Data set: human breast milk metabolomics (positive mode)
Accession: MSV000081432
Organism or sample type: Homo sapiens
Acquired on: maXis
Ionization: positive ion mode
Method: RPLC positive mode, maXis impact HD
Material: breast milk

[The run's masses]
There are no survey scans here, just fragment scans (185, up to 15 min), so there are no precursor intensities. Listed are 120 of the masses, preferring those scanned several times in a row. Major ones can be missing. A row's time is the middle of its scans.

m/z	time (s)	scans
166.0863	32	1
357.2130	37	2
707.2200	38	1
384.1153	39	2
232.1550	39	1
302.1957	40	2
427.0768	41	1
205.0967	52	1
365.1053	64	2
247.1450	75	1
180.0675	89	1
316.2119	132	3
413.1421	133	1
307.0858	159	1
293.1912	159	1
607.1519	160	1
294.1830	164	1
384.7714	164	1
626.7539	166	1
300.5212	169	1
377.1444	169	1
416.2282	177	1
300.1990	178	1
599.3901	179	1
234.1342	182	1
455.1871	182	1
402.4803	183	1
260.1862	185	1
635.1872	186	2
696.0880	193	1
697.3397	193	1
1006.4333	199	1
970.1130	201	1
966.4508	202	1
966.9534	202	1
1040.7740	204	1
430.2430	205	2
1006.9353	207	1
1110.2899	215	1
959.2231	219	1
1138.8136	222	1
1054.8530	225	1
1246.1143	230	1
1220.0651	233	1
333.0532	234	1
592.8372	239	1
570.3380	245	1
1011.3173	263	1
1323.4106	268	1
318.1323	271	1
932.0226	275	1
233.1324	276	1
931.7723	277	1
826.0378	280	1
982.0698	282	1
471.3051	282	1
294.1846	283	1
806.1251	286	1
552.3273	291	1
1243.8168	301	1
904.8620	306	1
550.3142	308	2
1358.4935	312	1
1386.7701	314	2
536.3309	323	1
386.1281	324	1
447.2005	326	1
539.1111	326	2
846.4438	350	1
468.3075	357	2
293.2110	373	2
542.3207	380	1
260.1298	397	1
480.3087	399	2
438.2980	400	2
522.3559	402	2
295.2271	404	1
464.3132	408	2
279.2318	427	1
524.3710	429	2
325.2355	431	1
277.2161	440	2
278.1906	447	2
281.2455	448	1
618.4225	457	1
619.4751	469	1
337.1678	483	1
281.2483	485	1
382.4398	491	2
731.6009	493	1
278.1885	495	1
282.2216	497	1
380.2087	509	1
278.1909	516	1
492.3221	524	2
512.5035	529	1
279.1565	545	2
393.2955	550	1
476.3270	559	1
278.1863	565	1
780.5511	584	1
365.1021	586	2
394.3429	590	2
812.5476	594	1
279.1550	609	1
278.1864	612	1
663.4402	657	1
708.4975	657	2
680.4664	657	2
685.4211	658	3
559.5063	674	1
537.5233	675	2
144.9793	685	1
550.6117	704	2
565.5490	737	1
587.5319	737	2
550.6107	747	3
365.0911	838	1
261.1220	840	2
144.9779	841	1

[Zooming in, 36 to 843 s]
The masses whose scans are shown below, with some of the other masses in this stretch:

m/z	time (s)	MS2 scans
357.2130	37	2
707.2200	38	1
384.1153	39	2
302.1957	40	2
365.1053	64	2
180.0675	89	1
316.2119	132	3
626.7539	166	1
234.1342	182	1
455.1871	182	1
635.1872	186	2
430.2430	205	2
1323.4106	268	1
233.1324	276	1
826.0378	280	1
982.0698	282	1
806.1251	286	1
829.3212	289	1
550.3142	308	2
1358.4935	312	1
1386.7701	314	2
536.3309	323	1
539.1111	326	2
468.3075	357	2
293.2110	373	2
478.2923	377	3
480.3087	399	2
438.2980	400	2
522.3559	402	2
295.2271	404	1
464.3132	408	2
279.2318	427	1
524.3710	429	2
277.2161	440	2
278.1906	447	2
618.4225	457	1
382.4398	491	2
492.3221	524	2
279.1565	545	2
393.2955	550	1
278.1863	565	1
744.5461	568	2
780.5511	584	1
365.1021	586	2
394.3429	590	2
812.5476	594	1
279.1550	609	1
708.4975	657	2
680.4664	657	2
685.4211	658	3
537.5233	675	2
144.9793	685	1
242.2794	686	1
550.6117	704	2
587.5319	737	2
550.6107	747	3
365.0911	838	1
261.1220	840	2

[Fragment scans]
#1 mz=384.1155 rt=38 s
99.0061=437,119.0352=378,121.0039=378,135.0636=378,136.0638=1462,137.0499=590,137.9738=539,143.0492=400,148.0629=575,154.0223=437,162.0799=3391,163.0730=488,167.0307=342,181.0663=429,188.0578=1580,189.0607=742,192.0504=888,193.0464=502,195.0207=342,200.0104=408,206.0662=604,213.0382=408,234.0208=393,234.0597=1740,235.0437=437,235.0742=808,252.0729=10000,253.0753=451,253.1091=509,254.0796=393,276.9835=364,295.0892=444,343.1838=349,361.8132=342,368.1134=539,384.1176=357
C14H17N5O8, [M+H]+: S-N6-succinyladenosine or an isomer (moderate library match). O=C(O)CC(Nc1ncnc2c1ncn2C1OC(CO)C(O)C1O)C(=O)O. (Nucleosides, nucleotides, and analogues / Purine nucleosides).
Fragment ions:
  384.1176 precursor
  252.0729 C9H10N5O4+ (loss of C5H8O4)
  188.0578 C8H6N5O+ (loss of C6H12O7)
  148.0629 C6H6N5+

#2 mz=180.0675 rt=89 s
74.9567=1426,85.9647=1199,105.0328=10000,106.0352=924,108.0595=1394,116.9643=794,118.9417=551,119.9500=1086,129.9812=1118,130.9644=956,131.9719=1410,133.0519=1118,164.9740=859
C9H9NO3, seen as [M+H]+; assigned to Hippuric acid, O=C(O)CNC(=O)c1ccccc1. Likely class: Benzene and substituted derivatives. This scan alone may not settle the call.
Structure candidates for C9H9NO3 [M+H]+, most likely first:
  Hippuric acid, O=C(O)CNC(=O)c1ccccc1, p=90%
  something else, p=10%
Fragment ions:
  105.0328 C7H5O+ benzoyl

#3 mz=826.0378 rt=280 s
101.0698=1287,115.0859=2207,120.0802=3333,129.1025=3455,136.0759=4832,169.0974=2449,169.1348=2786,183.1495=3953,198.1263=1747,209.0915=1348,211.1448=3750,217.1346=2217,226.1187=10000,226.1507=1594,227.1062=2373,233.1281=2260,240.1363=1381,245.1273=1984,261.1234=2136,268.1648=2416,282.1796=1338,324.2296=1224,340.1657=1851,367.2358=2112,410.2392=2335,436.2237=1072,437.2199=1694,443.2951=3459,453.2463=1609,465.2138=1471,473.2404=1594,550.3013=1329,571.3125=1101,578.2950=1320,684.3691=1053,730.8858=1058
Small ions: 115.0859 C5H11N2O+, 101.0698 C4H9N2O+. No confident formula. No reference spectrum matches.

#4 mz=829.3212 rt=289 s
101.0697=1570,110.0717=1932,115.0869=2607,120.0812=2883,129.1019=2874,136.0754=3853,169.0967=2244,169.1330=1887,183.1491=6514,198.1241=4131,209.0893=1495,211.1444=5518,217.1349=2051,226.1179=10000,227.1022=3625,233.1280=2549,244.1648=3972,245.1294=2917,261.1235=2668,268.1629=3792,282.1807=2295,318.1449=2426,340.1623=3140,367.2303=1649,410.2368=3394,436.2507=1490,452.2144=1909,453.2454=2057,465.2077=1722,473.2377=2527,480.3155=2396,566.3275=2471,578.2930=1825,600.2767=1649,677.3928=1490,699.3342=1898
Small ions: 120.0812 C8H10N+, 115.0869 C5H11N2O+, 101.0697 C4H9N2O+. No confident formula. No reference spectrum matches.

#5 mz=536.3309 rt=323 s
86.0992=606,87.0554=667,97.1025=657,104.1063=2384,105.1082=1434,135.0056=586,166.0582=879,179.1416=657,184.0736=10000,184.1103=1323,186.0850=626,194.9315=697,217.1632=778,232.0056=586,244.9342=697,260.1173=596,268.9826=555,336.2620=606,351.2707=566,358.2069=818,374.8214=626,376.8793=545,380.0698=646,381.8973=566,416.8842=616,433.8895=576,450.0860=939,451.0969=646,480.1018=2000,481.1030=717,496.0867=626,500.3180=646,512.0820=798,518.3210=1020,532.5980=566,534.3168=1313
Ion formula C26H51NO8P+; adduct and structure open. This scan alone may not settle the call.
Fragment ions:
  518.3210 C26H49NO7P+ (loss of H2O)
  500.3180 C26H47NO6P+ (loss of 2 H2O)
  351.2707 C25H35O+
  194.9315 C3O8P+
  184.1103 C6H19NO3P+
  184.0736 C5H15NO4P+
  179.1416 C12H19O+
  104.1063 C5H14NO+
  97.1025 C7H13+

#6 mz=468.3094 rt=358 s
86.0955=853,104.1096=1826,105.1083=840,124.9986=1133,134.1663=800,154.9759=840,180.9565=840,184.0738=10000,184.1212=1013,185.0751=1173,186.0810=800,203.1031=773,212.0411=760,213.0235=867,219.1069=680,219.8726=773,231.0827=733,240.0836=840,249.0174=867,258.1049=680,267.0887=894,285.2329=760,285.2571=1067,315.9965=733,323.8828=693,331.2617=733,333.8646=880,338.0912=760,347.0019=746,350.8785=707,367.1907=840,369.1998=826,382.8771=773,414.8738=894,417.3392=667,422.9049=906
Ion formula C22H47NO7P+; adduct and structure open.
Fragment ions:
  367.1907 C16H32O7P+ (loss of C6H15N)
  285.2571 C21H33+
  184.0738 C5H15NO4P+
  154.9759 C2H4O6P+
  124.9986 C2H6O4P+
  86.0955 C5H12N+

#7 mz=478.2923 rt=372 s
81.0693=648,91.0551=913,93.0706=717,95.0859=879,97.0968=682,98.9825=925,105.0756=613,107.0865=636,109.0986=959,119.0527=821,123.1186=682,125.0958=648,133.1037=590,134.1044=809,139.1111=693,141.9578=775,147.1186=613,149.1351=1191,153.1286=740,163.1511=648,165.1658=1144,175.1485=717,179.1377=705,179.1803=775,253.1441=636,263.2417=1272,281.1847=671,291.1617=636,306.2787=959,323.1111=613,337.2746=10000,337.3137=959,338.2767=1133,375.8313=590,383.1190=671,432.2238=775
LPE 18:2, C23H44NO7P, [M+H]+; lysophosphatidylethanolamine by its class-specific fragments. The chain is known only by its carbons and double bonds.
Fragment ions:
  337.3137 C22H41O2+ (loss of CH4NO5P)
  337.2746 C21H37O3+ (loss of C2H8NO4P)
  306.2787 C20H36NO+ (loss of C3H9O6P)
  253.1441 C14H21O4+
  179.1803 C13H23+
  175.1485 C13H19+
  165.1658 C12H21+
  153.1286 C10H17O+
  147.1186 C11H15+
  139.1111 C9H15O+
  125.0958 C8H13O+
  123.1186 C9H15+
  107.0865 C8H11+
  95.0859 C7H11+
  93.0706 C7H9+
  91.0551 C7H7+
  81.0693 C6H9+

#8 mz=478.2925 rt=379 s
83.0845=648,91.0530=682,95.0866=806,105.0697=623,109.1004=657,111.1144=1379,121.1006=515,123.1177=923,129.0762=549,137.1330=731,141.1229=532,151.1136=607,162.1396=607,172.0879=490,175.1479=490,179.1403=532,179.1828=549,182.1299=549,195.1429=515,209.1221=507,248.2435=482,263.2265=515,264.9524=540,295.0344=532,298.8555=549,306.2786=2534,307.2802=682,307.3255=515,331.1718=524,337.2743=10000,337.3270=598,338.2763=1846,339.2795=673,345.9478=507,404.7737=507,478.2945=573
Fragments are those of a lysophosphatidylethanolamine. Mass fits LPE 18:2, C23H44NO7P, as [M+H]+.
Fragment ions:
  478.2945 precursor
  337.2743 C21H37O3+ (loss of C2H8NO4P)
  306.2786 C20H36NO+ (loss of C3H9O6P)
  175.1479 C13H19+
  151.1136 C10H15O+
  137.1330 C10H17+
  123.1177 C9H15+
  121.1006 C9H13+
  109.1004 C8H13+
  105.0697 C8H9+
  95.0866 C7H11+
  91.0530 C7H7+
  83.0845 C6H11+

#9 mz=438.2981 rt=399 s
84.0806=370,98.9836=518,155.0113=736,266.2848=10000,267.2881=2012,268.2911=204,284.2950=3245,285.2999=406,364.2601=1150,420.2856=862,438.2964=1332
Tentative: LPE O-16:1 (C21H44NO6P, [M+H]+). Double-bond position and branching are not determined. Compound class: ether lysophosphatidylethanolamine.
Fragment ions:
  438.2964 precursor
  420.2856 C21H43NO5P+ (loss of H2O)
  364.2601 C18H39NO4P+ (loss of C3H6O2)
  284.2950 C18H38NO+ (loss of C3H7O5P)
  266.2848 C18H36N+ (loss of C3H9O6P)
  155.0113 C3H8O5P+
  98.9836 H4O4P+
  84.0806 C5H10N+

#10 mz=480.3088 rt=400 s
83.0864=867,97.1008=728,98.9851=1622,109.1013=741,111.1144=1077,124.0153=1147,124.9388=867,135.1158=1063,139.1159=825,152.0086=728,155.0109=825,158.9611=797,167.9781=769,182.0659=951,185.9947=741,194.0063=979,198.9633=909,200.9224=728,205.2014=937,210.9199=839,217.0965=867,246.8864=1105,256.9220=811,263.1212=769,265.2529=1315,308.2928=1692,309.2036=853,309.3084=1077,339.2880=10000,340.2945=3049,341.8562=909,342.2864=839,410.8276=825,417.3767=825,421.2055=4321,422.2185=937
LPE 18:1, C23H46NO7P, [M+H]+; lysophosphatidylethanolamine by its class-specific fragments. Double-bond position and branching are not determined.
Fragment ions:
  339.2880 C21H39O3+ (loss of C2H8NO4P)
  308.2928 C20H38NO+ (loss of C3H9O6P)
  265.2529 C18H33O+
  185.9947 C6H5NO4P+
  155.0109 C3H8O5P+
  135.1158 C10H15+
  124.0153 C2H7NO3P+
  109.1013 C8H13+
  98.9851 H4O4P+
  97.1008 C7H13+
  83.0864 C6H11+

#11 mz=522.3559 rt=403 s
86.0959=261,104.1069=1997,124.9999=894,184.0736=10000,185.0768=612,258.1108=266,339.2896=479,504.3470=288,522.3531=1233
LPC 18:1, C26H52NO7P, [M+H]+; lysophosphatidylcholine by its class-specific fragments.
Fragment ions:
  522.3531 precursor
  339.2896 C21H39O3+ (loss of C5H14NO4P)
  184.0736 C5H15NO4P+
  124.9999 C2H6O4P+
  104.1069 C5H14NO+

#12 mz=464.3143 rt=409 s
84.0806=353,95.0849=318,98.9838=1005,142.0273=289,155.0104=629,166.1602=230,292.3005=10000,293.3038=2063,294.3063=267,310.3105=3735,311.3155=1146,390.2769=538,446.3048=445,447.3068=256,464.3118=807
Likely formula C23H46NO6P ([M+H]+, ion C23H47NO6P+).
Structure candidates for C23H46NO6P [M+H]+, most likely first:
  CCCCCC=CCC=CCCCCCCCCNCCOP(=O)(O)OCC(O)CO (in silico), p=14%
  something else, p=86%
Fragment ions:
  464.3118 precursor
  446.3048 C23H45NO5P+ (loss of H2O)
  390.2769 C20H41NO4P+ (loss of C3H6O2)
  310.3105 C20H40NO+ (loss of C3H7O5P)
  292.3005 C20H38N+ (loss of C3H9O6P)
  155.0104 C3H8O5P+
  98.9838 H4O4P+

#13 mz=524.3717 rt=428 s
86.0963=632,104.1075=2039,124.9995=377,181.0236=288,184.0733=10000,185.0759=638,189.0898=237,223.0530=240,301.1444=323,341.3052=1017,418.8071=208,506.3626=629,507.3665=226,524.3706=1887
lysophosphatidylcholine; LPC 18:0; C26H54NO7P; [M+H]+. The spectrum gives chain length, not branching or attachment site.
Fragment ions:
  524.3706 precursor
  506.3626 C26H53NO6P+ (loss of H2O)
  341.3052 C21H41O3+ (loss of C5H14NO4P)
  184.0733 C5H15NO4P+
  104.1075 C5H14NO+
  86.0963 C5H12N+

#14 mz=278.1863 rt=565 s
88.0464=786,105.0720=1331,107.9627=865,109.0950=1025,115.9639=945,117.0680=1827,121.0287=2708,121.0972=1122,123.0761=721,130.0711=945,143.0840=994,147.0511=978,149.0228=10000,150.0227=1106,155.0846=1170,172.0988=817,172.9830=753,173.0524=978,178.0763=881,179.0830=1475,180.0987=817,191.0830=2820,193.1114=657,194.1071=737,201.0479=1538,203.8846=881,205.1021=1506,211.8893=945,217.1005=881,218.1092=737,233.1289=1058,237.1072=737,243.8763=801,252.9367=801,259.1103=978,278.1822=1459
Neutral losses: C2H7N to 233.1289. Ranked ion formulas (unconfirmed): C15H24N3O2+ 0.15. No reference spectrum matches.

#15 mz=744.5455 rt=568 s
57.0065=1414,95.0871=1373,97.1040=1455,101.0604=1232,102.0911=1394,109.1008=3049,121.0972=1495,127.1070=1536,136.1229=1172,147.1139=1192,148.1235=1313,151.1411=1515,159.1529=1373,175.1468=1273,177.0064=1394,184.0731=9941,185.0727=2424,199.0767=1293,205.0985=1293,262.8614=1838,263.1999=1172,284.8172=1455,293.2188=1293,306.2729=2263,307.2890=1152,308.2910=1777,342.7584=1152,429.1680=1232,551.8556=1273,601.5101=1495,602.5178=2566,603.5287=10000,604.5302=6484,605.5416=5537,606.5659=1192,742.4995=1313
Neutral losses: C2H8NO4P to 603.5287. Small ions: 95.0871 C7H11+. No confident formula. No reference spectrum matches.

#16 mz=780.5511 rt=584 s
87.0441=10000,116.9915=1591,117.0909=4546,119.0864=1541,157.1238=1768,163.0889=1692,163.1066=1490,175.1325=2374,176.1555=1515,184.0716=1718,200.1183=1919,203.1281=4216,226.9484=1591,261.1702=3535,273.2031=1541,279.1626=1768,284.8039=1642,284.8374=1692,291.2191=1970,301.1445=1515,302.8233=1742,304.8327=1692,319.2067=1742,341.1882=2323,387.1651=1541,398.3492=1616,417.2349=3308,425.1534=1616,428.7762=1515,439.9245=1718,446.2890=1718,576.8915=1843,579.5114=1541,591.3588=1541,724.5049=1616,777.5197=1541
Small ions: 163.1066 C6H15N2O3+, 119.0864 C9H11+, 87.0441 C4H7O2+. No confident formula. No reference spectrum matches.

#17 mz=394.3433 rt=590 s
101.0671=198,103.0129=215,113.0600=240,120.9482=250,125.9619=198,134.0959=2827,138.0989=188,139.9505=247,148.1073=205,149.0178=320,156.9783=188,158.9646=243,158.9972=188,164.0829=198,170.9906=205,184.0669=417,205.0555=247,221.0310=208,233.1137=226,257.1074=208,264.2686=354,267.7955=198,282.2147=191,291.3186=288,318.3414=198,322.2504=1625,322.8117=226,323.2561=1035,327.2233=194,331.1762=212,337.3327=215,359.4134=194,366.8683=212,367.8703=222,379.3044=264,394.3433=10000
[M+H]+ of C28H43N; a weak lead is DODPA, CC(C)(C)CC(C)(C)c1ccc(Nc2ccc(C(C)(C)CC(C)(C)C)cc2)cc1 or something close to it. This scan alone may not settle the call.
Structure candidates for C28H43N [M+H]+, most likely first:
  DODPA, CC(C)(C)CC(C)(C)c1ccc(Nc2ccc(C(C)(C)CC(C)(C)C)cc2)cc1, p=31%
  something else, p=69%
Fragment ions:
  394.3433 precursor
  322.2504 C23H32N+ (loss of C5H12)
  264.2686 C18H34N+ (loss of C10H10)
  134.0959 C9H12N+

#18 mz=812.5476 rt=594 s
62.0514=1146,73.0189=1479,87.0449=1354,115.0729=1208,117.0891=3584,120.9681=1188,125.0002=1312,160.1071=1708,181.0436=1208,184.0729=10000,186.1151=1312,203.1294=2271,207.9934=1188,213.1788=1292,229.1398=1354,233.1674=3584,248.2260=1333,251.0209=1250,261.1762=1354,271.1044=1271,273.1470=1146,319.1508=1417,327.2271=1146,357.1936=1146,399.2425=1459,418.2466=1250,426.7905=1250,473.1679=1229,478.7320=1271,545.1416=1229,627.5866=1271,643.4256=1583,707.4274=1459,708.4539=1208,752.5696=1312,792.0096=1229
Tentatively the lipid PC 36:4;O3 (C44H80NO11P, [M+H-H2O]+).
Fragment ions:
  357.1936 C18H29O7+
  251.0209 C11H7O7+
  203.1294 C10H19O4+
  184.0729 C5H15NO4P+
  125.0002 C2H6O4P+
  120.9681 C2H2O4P+
  87.0449 C4H7O2+

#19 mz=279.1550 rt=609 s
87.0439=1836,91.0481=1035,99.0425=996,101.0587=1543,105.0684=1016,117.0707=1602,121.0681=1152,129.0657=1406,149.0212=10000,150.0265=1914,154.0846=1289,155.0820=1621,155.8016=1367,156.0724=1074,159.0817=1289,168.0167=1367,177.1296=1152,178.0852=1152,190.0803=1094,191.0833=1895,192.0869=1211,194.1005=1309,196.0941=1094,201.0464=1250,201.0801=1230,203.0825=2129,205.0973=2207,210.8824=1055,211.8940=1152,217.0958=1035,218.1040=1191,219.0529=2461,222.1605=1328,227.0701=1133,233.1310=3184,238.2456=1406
Small ions: 117.0707 C9H9+, 87.0439 C4H7O2+. No confident formula. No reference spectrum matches.

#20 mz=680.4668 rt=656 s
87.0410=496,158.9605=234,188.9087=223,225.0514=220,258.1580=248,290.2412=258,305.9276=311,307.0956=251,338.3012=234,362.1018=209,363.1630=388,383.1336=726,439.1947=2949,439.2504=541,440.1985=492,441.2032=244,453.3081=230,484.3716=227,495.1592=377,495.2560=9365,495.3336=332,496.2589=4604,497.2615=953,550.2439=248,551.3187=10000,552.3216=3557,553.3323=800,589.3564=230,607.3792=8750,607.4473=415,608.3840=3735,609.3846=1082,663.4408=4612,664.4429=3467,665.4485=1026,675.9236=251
Neutral losses: NH3 to 663.4408. Ranked ion formulas (unconfirmed): C45H62NO4+ 0.13. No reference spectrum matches.

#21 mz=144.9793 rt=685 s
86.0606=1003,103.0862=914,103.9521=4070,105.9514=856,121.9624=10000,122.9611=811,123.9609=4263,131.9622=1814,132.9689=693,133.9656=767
Likely inorganic or metal-containing ion.

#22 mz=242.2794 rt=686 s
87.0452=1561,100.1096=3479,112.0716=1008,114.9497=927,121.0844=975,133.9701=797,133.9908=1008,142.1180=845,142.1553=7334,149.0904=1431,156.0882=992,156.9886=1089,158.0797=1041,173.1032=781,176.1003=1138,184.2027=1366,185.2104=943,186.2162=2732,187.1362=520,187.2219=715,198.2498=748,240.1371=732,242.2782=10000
Neutral losses: C4H8 to 186.2162. No confident formula. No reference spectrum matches.

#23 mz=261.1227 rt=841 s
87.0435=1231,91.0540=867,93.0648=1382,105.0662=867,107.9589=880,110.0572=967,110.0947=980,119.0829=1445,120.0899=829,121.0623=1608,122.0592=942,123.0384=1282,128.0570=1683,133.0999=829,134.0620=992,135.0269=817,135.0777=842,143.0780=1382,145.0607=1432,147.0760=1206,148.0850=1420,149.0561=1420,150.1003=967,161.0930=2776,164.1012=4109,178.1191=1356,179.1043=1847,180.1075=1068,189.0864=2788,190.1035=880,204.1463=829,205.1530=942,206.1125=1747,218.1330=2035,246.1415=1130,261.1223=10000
Small ions: 87.0435 C4H7O2+. No confident formula. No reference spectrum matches.

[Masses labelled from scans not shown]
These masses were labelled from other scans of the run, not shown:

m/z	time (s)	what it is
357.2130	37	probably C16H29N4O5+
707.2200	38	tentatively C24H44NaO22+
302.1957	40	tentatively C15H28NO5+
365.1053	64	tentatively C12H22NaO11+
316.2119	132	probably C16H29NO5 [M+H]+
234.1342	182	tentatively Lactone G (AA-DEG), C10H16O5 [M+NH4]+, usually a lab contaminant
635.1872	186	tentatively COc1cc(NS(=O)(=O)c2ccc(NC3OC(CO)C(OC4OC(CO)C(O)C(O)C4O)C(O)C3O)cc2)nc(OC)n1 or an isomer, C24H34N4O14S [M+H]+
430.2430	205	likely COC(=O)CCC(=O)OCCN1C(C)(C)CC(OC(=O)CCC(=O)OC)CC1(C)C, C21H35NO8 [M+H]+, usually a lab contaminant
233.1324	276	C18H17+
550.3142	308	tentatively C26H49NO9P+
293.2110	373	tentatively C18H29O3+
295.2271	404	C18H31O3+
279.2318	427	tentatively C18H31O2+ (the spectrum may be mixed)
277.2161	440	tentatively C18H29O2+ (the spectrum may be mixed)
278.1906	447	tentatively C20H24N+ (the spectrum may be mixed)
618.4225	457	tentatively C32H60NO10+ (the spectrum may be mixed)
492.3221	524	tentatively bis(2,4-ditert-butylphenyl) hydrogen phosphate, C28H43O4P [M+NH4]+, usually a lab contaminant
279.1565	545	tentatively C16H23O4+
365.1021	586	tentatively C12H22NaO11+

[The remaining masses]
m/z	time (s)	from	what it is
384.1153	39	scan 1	tentatively S-N6-succinyladenosine or an isomer, C14H17N5O8 [M+H]+
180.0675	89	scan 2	likely Hippuric acid, C9H9NO3 [M+H]+
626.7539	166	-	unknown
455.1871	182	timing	probably [2M+Na]+ of the molecule that gives 234.1342 (tentatively Lactone G (AA-DEG)), usually a lab contaminant
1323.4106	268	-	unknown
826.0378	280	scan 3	unknown
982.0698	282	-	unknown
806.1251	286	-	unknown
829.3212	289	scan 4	unknown
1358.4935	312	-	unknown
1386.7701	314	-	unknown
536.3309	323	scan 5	probably C26H51NO8P+
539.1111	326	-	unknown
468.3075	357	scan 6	C22H47NO7P+
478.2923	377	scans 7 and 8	LPE 18:2, C23H44NO7P [M+H]+
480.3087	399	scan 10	LPE 18:1, C23H46NO7P [M+H]+
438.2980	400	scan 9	tentatively LPE O-16:1 or an isomer, C21H44NO6P [M+H]+
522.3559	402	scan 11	LPC 18:1, C26H52NO7P [M+H]+
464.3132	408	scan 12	probably C23H46NO6P [M+H]+
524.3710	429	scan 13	LPC 18:0, C26H54NO7P [M+H]+
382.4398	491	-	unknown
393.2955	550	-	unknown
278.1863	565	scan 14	unknown
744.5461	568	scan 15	unknown
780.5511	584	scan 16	unknown
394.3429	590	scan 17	tentatively DODPA or an isomer, C28H43N [M+H]+, usually a lab contaminant
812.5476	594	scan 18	tentatively PC 36:4;O3, C44H80NO11P [M+H-H2O]+
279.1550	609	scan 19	unknown
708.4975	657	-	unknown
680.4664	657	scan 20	unknown
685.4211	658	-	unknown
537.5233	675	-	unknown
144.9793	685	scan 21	probably an inorganic or metal-containing ion
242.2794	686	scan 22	unknown
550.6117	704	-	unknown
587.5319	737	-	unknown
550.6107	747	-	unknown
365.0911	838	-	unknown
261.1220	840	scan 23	unknown

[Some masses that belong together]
- At 182 s, 2 masses probably come from one molecule, tentatively Lactone G (AA-DEG) (C10H16O5), usually a lab contaminant: 234.1342 [M+NH4]+ and 455.1871 [2M+Na]+.